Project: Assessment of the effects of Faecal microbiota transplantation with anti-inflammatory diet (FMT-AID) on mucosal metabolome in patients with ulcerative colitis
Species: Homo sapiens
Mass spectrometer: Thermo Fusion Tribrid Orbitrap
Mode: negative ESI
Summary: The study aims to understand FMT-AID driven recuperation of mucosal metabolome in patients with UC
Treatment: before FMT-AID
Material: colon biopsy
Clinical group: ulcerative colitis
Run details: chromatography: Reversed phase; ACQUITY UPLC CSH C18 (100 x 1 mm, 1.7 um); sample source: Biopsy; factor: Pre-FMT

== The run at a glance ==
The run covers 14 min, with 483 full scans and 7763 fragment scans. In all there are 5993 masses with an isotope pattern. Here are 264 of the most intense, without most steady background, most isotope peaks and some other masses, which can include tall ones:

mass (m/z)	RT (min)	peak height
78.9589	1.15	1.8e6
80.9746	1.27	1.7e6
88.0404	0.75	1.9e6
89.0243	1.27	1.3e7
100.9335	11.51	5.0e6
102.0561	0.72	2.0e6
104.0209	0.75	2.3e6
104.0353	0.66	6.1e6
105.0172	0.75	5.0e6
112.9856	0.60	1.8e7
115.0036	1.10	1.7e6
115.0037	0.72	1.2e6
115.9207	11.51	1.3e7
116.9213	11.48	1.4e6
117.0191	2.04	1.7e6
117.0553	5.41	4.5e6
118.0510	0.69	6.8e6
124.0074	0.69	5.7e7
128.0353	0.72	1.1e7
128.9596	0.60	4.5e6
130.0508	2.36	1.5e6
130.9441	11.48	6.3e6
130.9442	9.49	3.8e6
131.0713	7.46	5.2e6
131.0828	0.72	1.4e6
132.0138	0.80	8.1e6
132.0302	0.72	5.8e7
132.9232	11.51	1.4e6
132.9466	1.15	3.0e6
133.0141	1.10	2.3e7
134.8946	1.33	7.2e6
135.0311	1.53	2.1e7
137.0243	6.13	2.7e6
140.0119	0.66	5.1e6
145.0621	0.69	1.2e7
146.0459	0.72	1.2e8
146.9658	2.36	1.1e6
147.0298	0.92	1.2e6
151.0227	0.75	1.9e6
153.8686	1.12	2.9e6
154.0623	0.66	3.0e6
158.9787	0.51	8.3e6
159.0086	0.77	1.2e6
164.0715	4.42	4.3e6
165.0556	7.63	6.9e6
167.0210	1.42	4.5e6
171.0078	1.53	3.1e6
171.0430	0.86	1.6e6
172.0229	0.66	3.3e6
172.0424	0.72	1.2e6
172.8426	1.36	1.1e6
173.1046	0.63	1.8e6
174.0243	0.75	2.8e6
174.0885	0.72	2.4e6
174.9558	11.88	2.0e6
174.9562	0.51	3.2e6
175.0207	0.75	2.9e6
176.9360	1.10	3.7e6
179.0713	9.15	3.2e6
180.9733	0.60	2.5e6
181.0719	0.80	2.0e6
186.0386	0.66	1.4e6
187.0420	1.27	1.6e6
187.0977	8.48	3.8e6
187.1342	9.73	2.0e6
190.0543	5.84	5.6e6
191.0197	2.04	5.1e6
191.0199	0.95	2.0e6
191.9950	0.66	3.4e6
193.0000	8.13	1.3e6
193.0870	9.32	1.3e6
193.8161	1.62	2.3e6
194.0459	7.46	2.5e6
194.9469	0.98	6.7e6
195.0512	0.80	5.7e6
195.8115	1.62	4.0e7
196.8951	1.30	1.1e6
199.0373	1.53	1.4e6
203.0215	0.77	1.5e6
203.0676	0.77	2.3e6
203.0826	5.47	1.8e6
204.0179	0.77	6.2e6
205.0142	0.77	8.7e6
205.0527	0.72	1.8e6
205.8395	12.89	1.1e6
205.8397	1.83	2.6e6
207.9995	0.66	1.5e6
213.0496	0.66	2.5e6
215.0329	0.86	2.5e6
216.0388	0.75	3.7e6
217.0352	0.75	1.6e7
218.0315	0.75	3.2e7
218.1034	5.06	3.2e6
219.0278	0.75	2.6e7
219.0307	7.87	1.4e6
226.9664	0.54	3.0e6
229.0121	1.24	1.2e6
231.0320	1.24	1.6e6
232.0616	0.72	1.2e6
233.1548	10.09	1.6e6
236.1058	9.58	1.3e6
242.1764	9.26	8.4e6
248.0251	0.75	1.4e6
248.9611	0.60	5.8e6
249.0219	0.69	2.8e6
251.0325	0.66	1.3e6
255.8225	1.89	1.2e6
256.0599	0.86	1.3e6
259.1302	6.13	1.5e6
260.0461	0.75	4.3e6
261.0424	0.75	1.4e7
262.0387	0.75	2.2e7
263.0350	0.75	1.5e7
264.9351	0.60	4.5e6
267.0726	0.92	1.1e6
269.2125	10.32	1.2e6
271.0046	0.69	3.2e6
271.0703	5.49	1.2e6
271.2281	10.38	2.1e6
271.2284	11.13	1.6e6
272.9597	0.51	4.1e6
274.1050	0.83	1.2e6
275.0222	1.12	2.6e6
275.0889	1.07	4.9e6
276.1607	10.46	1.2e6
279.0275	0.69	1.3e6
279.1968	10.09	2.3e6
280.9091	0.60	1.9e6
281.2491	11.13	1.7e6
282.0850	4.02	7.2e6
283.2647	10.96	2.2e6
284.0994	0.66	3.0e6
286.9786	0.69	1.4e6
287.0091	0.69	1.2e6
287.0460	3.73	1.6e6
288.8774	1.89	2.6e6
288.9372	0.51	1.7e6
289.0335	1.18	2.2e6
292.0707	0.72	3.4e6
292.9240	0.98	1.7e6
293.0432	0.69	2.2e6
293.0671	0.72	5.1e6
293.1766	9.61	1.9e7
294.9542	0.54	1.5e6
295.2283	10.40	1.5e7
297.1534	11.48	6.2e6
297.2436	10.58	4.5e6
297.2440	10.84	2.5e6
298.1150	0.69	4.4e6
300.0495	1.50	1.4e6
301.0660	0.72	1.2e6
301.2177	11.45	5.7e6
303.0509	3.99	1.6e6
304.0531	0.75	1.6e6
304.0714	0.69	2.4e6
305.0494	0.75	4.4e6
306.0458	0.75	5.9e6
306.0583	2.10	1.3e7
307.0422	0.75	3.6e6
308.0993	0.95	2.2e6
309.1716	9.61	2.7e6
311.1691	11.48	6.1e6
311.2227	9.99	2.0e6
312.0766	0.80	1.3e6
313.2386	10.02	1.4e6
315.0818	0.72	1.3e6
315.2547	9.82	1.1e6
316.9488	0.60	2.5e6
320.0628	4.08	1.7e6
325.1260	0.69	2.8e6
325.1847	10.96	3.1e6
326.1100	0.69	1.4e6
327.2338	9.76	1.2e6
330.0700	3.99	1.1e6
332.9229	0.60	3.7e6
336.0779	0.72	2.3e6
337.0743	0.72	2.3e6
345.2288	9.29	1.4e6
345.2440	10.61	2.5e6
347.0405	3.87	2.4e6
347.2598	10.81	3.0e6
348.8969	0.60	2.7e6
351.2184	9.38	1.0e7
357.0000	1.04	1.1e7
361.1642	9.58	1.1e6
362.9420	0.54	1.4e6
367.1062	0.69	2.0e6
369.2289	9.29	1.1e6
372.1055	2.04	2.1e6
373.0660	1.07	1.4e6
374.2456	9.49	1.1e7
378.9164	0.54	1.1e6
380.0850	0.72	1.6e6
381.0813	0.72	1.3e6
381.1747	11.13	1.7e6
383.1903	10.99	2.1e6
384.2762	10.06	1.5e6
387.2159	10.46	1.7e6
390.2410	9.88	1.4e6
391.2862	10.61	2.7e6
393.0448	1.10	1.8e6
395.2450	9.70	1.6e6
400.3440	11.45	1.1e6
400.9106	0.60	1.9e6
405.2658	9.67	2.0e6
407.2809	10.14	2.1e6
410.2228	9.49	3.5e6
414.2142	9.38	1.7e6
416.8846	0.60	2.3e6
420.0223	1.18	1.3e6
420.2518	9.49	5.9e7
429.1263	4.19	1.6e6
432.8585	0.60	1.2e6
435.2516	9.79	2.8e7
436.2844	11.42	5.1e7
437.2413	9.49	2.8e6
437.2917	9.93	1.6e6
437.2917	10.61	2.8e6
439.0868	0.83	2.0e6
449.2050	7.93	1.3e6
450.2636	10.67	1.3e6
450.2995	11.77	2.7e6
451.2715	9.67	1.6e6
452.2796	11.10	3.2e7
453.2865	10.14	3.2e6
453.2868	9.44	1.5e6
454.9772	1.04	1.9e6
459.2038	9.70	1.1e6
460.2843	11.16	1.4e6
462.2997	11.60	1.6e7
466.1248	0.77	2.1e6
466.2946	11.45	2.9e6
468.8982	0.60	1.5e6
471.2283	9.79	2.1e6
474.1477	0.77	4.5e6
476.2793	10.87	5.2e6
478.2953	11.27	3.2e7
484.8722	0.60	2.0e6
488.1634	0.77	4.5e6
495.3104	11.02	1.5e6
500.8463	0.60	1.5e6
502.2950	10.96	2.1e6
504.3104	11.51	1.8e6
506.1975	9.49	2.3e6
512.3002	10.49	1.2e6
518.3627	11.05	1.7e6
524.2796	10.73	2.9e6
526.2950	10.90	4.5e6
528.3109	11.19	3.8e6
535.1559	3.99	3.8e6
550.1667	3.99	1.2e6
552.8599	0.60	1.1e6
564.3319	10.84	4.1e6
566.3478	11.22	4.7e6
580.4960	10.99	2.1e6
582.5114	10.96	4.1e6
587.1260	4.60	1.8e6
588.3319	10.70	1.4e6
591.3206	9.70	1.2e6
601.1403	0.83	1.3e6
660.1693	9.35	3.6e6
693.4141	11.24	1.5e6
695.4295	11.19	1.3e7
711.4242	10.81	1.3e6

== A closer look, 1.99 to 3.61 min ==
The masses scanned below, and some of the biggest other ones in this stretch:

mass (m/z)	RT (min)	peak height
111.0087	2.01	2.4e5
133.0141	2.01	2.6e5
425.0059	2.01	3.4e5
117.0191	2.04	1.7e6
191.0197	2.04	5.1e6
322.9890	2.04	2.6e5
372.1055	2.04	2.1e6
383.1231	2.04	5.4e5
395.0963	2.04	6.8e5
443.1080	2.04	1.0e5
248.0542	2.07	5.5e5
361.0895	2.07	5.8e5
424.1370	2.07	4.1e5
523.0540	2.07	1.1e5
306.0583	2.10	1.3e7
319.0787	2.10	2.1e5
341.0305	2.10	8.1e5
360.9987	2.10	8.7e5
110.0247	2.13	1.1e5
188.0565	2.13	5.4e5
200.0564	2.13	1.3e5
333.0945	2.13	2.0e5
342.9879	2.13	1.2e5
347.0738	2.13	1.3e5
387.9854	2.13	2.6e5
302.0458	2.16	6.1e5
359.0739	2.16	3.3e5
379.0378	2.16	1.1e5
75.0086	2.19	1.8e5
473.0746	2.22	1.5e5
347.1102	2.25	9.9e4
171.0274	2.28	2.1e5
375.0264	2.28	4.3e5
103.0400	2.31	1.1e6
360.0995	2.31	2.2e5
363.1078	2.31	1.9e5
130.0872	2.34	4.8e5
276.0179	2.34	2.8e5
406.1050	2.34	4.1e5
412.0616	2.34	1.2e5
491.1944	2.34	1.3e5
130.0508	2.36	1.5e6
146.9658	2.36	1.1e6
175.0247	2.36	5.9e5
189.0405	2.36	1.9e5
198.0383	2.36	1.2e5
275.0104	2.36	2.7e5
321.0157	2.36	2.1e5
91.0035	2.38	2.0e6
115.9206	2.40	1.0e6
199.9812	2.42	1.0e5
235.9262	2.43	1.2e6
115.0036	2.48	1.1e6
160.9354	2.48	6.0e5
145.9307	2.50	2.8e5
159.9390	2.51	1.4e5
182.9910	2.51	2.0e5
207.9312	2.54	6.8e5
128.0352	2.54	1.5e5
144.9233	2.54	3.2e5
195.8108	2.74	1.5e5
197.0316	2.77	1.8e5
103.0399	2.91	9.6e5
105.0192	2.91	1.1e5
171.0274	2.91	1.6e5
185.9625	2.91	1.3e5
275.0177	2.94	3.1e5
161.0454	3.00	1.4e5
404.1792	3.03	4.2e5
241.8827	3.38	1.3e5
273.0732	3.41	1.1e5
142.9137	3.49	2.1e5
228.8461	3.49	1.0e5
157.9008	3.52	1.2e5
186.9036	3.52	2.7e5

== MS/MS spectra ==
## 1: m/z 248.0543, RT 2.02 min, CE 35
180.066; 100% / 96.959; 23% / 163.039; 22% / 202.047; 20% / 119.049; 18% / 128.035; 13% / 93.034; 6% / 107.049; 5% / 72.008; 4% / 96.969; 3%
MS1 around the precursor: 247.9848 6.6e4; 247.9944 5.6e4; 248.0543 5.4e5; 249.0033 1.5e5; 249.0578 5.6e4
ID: Composition C10H11NNaO5-; not identified further. Likely class: Carboxylic acids and derivatives. This ion alone may not settle the call.
Annotated peaks:
- m/z 72.008 C2H2NO2- loss of C8H9NaO3
- m/z 93.034 C6H5O- loss of C4H6NNaO4
- m/z 107.049 C7H7O- loss of C3H4NNaO4
- m/z 119.049 C8H7O- loss of C2H4NNaO4
- m/z 128.035 C5H6NO3- loss of C5H5NaO2
- m/z 163.039 C9H7O3- loss of CH4NNaO2
- m/z 180.066 C9H10NO3- loss of CHNaO2
- m/z 202.047 C9H9NNaO3- loss of CH2O2

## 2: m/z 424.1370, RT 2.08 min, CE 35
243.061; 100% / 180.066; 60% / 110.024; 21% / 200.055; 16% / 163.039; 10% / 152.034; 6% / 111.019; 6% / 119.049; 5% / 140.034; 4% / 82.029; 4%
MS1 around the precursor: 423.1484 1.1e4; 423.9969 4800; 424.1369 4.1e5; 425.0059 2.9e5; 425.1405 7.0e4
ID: Level 4: C18H23N3O9 | [M-H]-.
Annotated peaks:
- m/z 110.024 C5H4NO2-
- m/z 111.019 C4H3N2O2-
- m/z 119.049 C8H7O-
- m/z 140.034 C6H6NO3-
- m/z 152.034 C7H6NO3-
- m/z 163.039 C9H7O3-
- m/z 180.066 C9H10NO3-
- m/z 200.055 C8H10NO5-
- m/z 243.061 C9H11N2O6- loss of C9H11NO3

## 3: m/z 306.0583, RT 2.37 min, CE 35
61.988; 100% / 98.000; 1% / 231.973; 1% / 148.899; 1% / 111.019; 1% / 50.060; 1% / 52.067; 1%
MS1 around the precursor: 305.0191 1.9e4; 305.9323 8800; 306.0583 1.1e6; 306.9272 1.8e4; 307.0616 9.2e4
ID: Formula only (level 4): ion C9H12N3O9-; adduct uncertain.

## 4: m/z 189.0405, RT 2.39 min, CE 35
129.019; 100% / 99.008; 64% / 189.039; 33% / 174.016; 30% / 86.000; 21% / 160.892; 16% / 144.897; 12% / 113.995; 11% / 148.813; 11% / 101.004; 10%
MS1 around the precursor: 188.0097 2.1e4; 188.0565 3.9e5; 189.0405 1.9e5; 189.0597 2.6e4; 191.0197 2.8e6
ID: Composition C7H9O6-; not identified further.
Annotated peaks:
- m/z 99.008 C4H3O3- loss of C3H6O3
- m/z 113.995 C4H2O4-•
- m/z 129.019 C5H5O4- loss of C2H4O2
- m/z 174.016 C6H6O6-•
- m/z 189.039 precursor

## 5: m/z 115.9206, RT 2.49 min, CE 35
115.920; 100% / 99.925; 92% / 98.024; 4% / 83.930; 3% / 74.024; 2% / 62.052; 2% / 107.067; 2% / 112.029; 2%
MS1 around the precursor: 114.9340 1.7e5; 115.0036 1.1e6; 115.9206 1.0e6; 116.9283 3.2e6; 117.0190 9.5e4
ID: Likely inorganic or metal-containing ion. This scan alone may not settle the call.

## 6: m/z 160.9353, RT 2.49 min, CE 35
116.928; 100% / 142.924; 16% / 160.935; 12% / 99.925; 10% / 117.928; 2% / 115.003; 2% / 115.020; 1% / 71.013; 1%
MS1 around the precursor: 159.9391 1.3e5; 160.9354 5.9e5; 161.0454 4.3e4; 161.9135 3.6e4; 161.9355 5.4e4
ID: Likely inorganic or metal-containing ion.

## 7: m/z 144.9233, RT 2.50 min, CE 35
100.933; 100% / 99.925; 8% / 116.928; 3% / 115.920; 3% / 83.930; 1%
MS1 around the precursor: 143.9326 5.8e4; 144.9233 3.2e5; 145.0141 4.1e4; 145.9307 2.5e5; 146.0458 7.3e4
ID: Likely inorganic or metal-containing ion.

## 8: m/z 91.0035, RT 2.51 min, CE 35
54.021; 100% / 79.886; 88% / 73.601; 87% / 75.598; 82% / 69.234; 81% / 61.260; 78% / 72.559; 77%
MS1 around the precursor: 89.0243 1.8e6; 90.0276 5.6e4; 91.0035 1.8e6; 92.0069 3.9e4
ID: Ion formula probably C2H3O4-. This scan alone may not settle the call. Some main peaks are unassigned, so the spectrum may be mixed.

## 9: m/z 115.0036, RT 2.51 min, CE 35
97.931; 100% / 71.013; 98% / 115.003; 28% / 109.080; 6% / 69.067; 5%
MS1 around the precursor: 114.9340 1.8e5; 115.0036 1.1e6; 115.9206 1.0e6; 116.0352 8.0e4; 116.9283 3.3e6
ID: Ion formula probably C4H3O4-. Possibly formed in the source.

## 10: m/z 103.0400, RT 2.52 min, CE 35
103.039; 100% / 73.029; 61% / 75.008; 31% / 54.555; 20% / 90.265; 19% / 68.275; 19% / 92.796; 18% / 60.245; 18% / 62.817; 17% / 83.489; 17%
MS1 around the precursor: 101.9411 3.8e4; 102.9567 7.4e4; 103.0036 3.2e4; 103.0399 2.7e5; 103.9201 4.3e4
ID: Composition C4H7O3-; not identified further.

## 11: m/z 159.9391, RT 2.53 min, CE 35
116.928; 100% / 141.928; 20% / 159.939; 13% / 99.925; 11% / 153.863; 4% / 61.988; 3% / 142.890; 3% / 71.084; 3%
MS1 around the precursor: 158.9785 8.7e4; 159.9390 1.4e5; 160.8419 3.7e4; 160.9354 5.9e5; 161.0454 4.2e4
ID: Likely inorganic or metal-containing ion.

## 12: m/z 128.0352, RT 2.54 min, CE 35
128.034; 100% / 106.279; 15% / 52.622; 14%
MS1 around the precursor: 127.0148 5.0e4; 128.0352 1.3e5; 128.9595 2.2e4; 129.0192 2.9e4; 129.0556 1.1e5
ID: Ion formula probably C5H6NO3-. This scan alone may not settle the call.

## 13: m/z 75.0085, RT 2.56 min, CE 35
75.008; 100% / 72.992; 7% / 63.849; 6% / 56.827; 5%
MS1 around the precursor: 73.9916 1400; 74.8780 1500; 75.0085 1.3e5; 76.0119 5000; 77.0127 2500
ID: Composition C2H3O3-; not identified further. This scan alone may not settle the call.

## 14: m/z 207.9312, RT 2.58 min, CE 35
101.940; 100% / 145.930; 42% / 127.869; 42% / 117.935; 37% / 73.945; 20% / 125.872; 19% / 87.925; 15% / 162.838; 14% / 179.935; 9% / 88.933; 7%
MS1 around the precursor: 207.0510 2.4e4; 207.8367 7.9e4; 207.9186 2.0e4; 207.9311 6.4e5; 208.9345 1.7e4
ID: Likely inorganic or metal-containing ion.

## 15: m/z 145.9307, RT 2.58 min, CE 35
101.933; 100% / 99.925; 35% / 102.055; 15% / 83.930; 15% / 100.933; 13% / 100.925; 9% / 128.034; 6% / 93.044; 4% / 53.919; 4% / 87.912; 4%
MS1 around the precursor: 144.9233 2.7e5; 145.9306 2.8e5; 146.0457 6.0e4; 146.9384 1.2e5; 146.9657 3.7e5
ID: Likely inorganic or metal-containing ion.

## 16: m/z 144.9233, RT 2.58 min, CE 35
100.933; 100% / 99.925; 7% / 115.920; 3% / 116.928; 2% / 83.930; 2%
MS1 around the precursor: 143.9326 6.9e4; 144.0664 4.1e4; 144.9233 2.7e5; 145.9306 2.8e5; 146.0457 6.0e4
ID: Likely inorganic or metal-containing ion.

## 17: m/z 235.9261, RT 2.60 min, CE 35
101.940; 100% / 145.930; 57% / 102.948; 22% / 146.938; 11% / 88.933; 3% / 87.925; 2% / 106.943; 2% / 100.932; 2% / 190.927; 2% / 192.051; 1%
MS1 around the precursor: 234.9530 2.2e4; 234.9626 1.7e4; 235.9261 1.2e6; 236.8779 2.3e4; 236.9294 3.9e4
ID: Likely inorganic or metal-containing ion.

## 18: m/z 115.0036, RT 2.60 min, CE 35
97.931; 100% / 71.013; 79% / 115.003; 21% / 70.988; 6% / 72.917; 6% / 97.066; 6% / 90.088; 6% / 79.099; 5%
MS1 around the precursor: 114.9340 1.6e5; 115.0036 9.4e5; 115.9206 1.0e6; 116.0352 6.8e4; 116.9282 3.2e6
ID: Ion formula probably C4H3O4-. Possibly formed in the source.

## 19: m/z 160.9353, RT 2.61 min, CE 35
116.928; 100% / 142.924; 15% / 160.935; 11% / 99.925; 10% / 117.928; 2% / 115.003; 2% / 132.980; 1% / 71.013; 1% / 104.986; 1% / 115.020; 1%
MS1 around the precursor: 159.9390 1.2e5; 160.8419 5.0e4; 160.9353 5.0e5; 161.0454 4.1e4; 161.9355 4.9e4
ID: Likely inorganic or metal-containing ion.

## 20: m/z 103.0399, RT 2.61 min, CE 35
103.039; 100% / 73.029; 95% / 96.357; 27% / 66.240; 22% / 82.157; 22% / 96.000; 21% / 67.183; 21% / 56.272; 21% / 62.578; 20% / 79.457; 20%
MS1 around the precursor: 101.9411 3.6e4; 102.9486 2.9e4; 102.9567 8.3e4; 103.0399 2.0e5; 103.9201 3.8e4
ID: Composition C4H7O3-; not identified further. This scan alone may not settle the call.

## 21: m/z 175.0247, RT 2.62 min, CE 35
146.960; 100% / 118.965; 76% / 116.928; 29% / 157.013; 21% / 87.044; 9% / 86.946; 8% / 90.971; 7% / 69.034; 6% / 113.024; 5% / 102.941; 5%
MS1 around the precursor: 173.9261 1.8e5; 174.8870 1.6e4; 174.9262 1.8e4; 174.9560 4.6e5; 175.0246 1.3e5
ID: Composition C6H7O6-; not identified further. Some main peaks are unassigned, so the spectrum may be mixed. The spectrum may be mixed.

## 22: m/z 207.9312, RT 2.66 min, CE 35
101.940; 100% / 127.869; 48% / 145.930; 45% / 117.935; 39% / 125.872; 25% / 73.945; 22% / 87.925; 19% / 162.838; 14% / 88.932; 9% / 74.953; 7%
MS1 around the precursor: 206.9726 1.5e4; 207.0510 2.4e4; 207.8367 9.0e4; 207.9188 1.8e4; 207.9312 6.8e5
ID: Likely inorganic or metal-containing ion.

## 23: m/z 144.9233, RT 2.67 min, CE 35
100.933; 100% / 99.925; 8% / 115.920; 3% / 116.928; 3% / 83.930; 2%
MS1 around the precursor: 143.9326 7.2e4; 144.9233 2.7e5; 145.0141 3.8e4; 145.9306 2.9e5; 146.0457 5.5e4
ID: Likely inorganic or metal-containing ion.

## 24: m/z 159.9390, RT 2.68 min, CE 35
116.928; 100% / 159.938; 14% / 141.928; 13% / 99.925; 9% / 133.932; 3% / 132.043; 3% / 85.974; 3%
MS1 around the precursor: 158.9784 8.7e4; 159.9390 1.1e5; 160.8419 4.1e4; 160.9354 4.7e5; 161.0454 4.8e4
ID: Likely inorganic or metal-containing ion.

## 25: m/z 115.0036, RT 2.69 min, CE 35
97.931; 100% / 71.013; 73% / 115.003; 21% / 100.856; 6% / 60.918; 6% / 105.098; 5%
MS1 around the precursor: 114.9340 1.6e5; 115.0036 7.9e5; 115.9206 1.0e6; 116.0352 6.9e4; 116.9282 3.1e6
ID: Composition C4H3O4-; not identified further. This scan alone may not settle the call.

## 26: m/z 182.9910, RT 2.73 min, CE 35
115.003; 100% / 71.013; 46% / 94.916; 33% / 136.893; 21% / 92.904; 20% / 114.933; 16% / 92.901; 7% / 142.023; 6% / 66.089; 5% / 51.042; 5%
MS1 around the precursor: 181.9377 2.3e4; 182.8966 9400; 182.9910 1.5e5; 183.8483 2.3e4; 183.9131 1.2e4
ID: No annotation.

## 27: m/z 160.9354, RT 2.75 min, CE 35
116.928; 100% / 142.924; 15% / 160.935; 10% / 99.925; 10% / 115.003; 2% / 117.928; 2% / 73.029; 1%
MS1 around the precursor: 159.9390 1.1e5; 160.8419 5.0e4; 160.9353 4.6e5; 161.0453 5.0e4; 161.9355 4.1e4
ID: Likely inorganic or metal-containing ion.

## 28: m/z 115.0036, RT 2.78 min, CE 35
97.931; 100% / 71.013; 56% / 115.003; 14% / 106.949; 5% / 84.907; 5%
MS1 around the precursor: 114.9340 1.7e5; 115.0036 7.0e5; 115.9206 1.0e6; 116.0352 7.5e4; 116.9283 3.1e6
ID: Composition C4H3O4-; not identified further. This scan alone may not settle the call.

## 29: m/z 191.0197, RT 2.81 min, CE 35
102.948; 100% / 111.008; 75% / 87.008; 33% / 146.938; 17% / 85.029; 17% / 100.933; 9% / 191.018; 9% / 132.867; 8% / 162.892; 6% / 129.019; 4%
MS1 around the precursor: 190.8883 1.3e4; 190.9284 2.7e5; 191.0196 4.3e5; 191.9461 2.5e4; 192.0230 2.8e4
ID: Composition C6H7O7-; not identified further. Likely class: Carboxylic acids and derivatives. This scan alone may not settle the call.
Annotated peaks:
- m/z 85.029 C4H5O2- loss of C2H2O5
- m/z 87.008 C3H3O3- loss of C3H4O4
- m/z 111.008 C5H3O3- loss of CH4O4
- m/z 129.019 C5H5O4- loss of CH2O3
- m/z 191.018 precursor

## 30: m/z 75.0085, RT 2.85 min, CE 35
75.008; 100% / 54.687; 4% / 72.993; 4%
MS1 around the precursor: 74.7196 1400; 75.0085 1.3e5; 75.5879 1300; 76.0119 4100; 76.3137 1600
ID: Composition C2H3O3-; not identified further. This scan alone may not settle the call.

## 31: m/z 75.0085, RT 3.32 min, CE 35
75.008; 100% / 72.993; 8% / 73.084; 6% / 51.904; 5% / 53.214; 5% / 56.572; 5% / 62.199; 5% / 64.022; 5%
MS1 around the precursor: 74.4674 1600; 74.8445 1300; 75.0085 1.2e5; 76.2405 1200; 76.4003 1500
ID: Ion formula probably C2H3O3-.

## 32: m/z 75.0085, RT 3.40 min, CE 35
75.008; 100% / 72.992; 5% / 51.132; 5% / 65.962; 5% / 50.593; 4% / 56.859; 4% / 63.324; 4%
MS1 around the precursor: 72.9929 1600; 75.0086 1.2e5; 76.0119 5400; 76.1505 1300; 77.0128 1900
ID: Composition C2H3O3-; not identified further. This scan alone may not settle the call.

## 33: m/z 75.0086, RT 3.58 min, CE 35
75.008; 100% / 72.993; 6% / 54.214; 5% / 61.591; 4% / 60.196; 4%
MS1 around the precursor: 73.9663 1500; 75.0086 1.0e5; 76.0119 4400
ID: Composition C2H3O3-; not identified further. This scan alone may not settle the call.

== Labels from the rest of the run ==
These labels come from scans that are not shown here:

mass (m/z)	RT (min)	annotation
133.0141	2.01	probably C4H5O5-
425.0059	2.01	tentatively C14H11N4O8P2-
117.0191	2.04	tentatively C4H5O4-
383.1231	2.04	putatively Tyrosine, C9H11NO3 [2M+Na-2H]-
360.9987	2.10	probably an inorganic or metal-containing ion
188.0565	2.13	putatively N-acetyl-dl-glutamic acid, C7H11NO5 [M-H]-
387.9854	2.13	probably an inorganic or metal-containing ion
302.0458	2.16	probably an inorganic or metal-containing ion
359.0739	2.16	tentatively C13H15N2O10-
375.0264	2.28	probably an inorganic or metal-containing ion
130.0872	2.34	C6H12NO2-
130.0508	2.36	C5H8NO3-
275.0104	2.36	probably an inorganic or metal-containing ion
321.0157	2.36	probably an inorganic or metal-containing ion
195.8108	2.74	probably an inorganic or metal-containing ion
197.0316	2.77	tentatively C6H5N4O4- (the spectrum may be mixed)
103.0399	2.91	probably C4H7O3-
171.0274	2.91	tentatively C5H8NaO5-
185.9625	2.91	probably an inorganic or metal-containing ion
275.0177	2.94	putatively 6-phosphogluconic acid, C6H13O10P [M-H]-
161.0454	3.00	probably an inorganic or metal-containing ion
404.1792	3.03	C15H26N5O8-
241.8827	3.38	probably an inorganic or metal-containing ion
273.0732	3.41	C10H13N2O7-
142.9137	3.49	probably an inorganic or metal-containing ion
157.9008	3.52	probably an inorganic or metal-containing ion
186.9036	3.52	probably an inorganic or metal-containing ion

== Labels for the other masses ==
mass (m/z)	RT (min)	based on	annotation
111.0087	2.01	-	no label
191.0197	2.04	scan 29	probably C6H7O7-
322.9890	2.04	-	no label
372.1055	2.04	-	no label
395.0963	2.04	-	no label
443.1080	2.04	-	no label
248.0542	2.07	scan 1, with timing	probably [M-H+HCOONa]- of the molecule that gives 383.1231 (putatively Tyrosine)
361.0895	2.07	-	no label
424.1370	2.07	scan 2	probably C18H23N3O9 [M-H]-
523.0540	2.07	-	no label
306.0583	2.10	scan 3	C9H12N3O9-
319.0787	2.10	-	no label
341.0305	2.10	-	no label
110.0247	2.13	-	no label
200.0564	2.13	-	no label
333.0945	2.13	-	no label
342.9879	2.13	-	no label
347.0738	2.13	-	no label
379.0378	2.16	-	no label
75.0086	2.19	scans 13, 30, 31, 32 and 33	probably C2H3O3-
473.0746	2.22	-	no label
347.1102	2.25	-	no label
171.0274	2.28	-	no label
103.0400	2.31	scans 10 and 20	probably C4H7O3-
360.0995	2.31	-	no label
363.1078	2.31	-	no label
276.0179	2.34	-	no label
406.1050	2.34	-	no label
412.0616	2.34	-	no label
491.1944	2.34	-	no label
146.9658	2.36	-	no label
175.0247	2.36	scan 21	probably C6H7O6- (the spectrum may be mixed)
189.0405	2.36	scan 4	C7H9O6-
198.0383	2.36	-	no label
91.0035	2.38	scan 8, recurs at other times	tentatively C2H3O4- (the spectrum may be mixed) (perhaps background, or a peak's tail)
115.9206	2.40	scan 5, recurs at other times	probably an inorganic or metal-containing ion (perhaps background, or a peak's tail)
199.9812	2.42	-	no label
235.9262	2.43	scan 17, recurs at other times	probably an inorganic or metal-containing ion (perhaps background, or a peak's tail)
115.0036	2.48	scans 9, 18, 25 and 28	tentatively C4H3O4-
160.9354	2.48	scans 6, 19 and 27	probably an inorganic or metal-containing ion
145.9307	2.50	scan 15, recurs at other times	probably an inorganic or metal-containing ion (perhaps background, or a peak's tail)
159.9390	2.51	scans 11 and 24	probably an inorganic or metal-containing ion
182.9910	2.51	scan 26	no label
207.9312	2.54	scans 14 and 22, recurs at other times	probably an inorganic or metal-containing ion (perhaps background, or a peak's tail)
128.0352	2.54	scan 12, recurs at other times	tentatively C5H6NO3- (perhaps background, or a peak's tail)
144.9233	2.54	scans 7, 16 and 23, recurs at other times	probably an inorganic or metal-containing ion (perhaps background, or a peak's tail)
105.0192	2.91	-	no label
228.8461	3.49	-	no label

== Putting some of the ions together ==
- At 2.04 min, 2 masses probably come from one molecule, putatively Tyrosine (C9H11NO3): 383.1231 [2M+Na-2H]- and 248.0542 [M-H+HCOONa]-.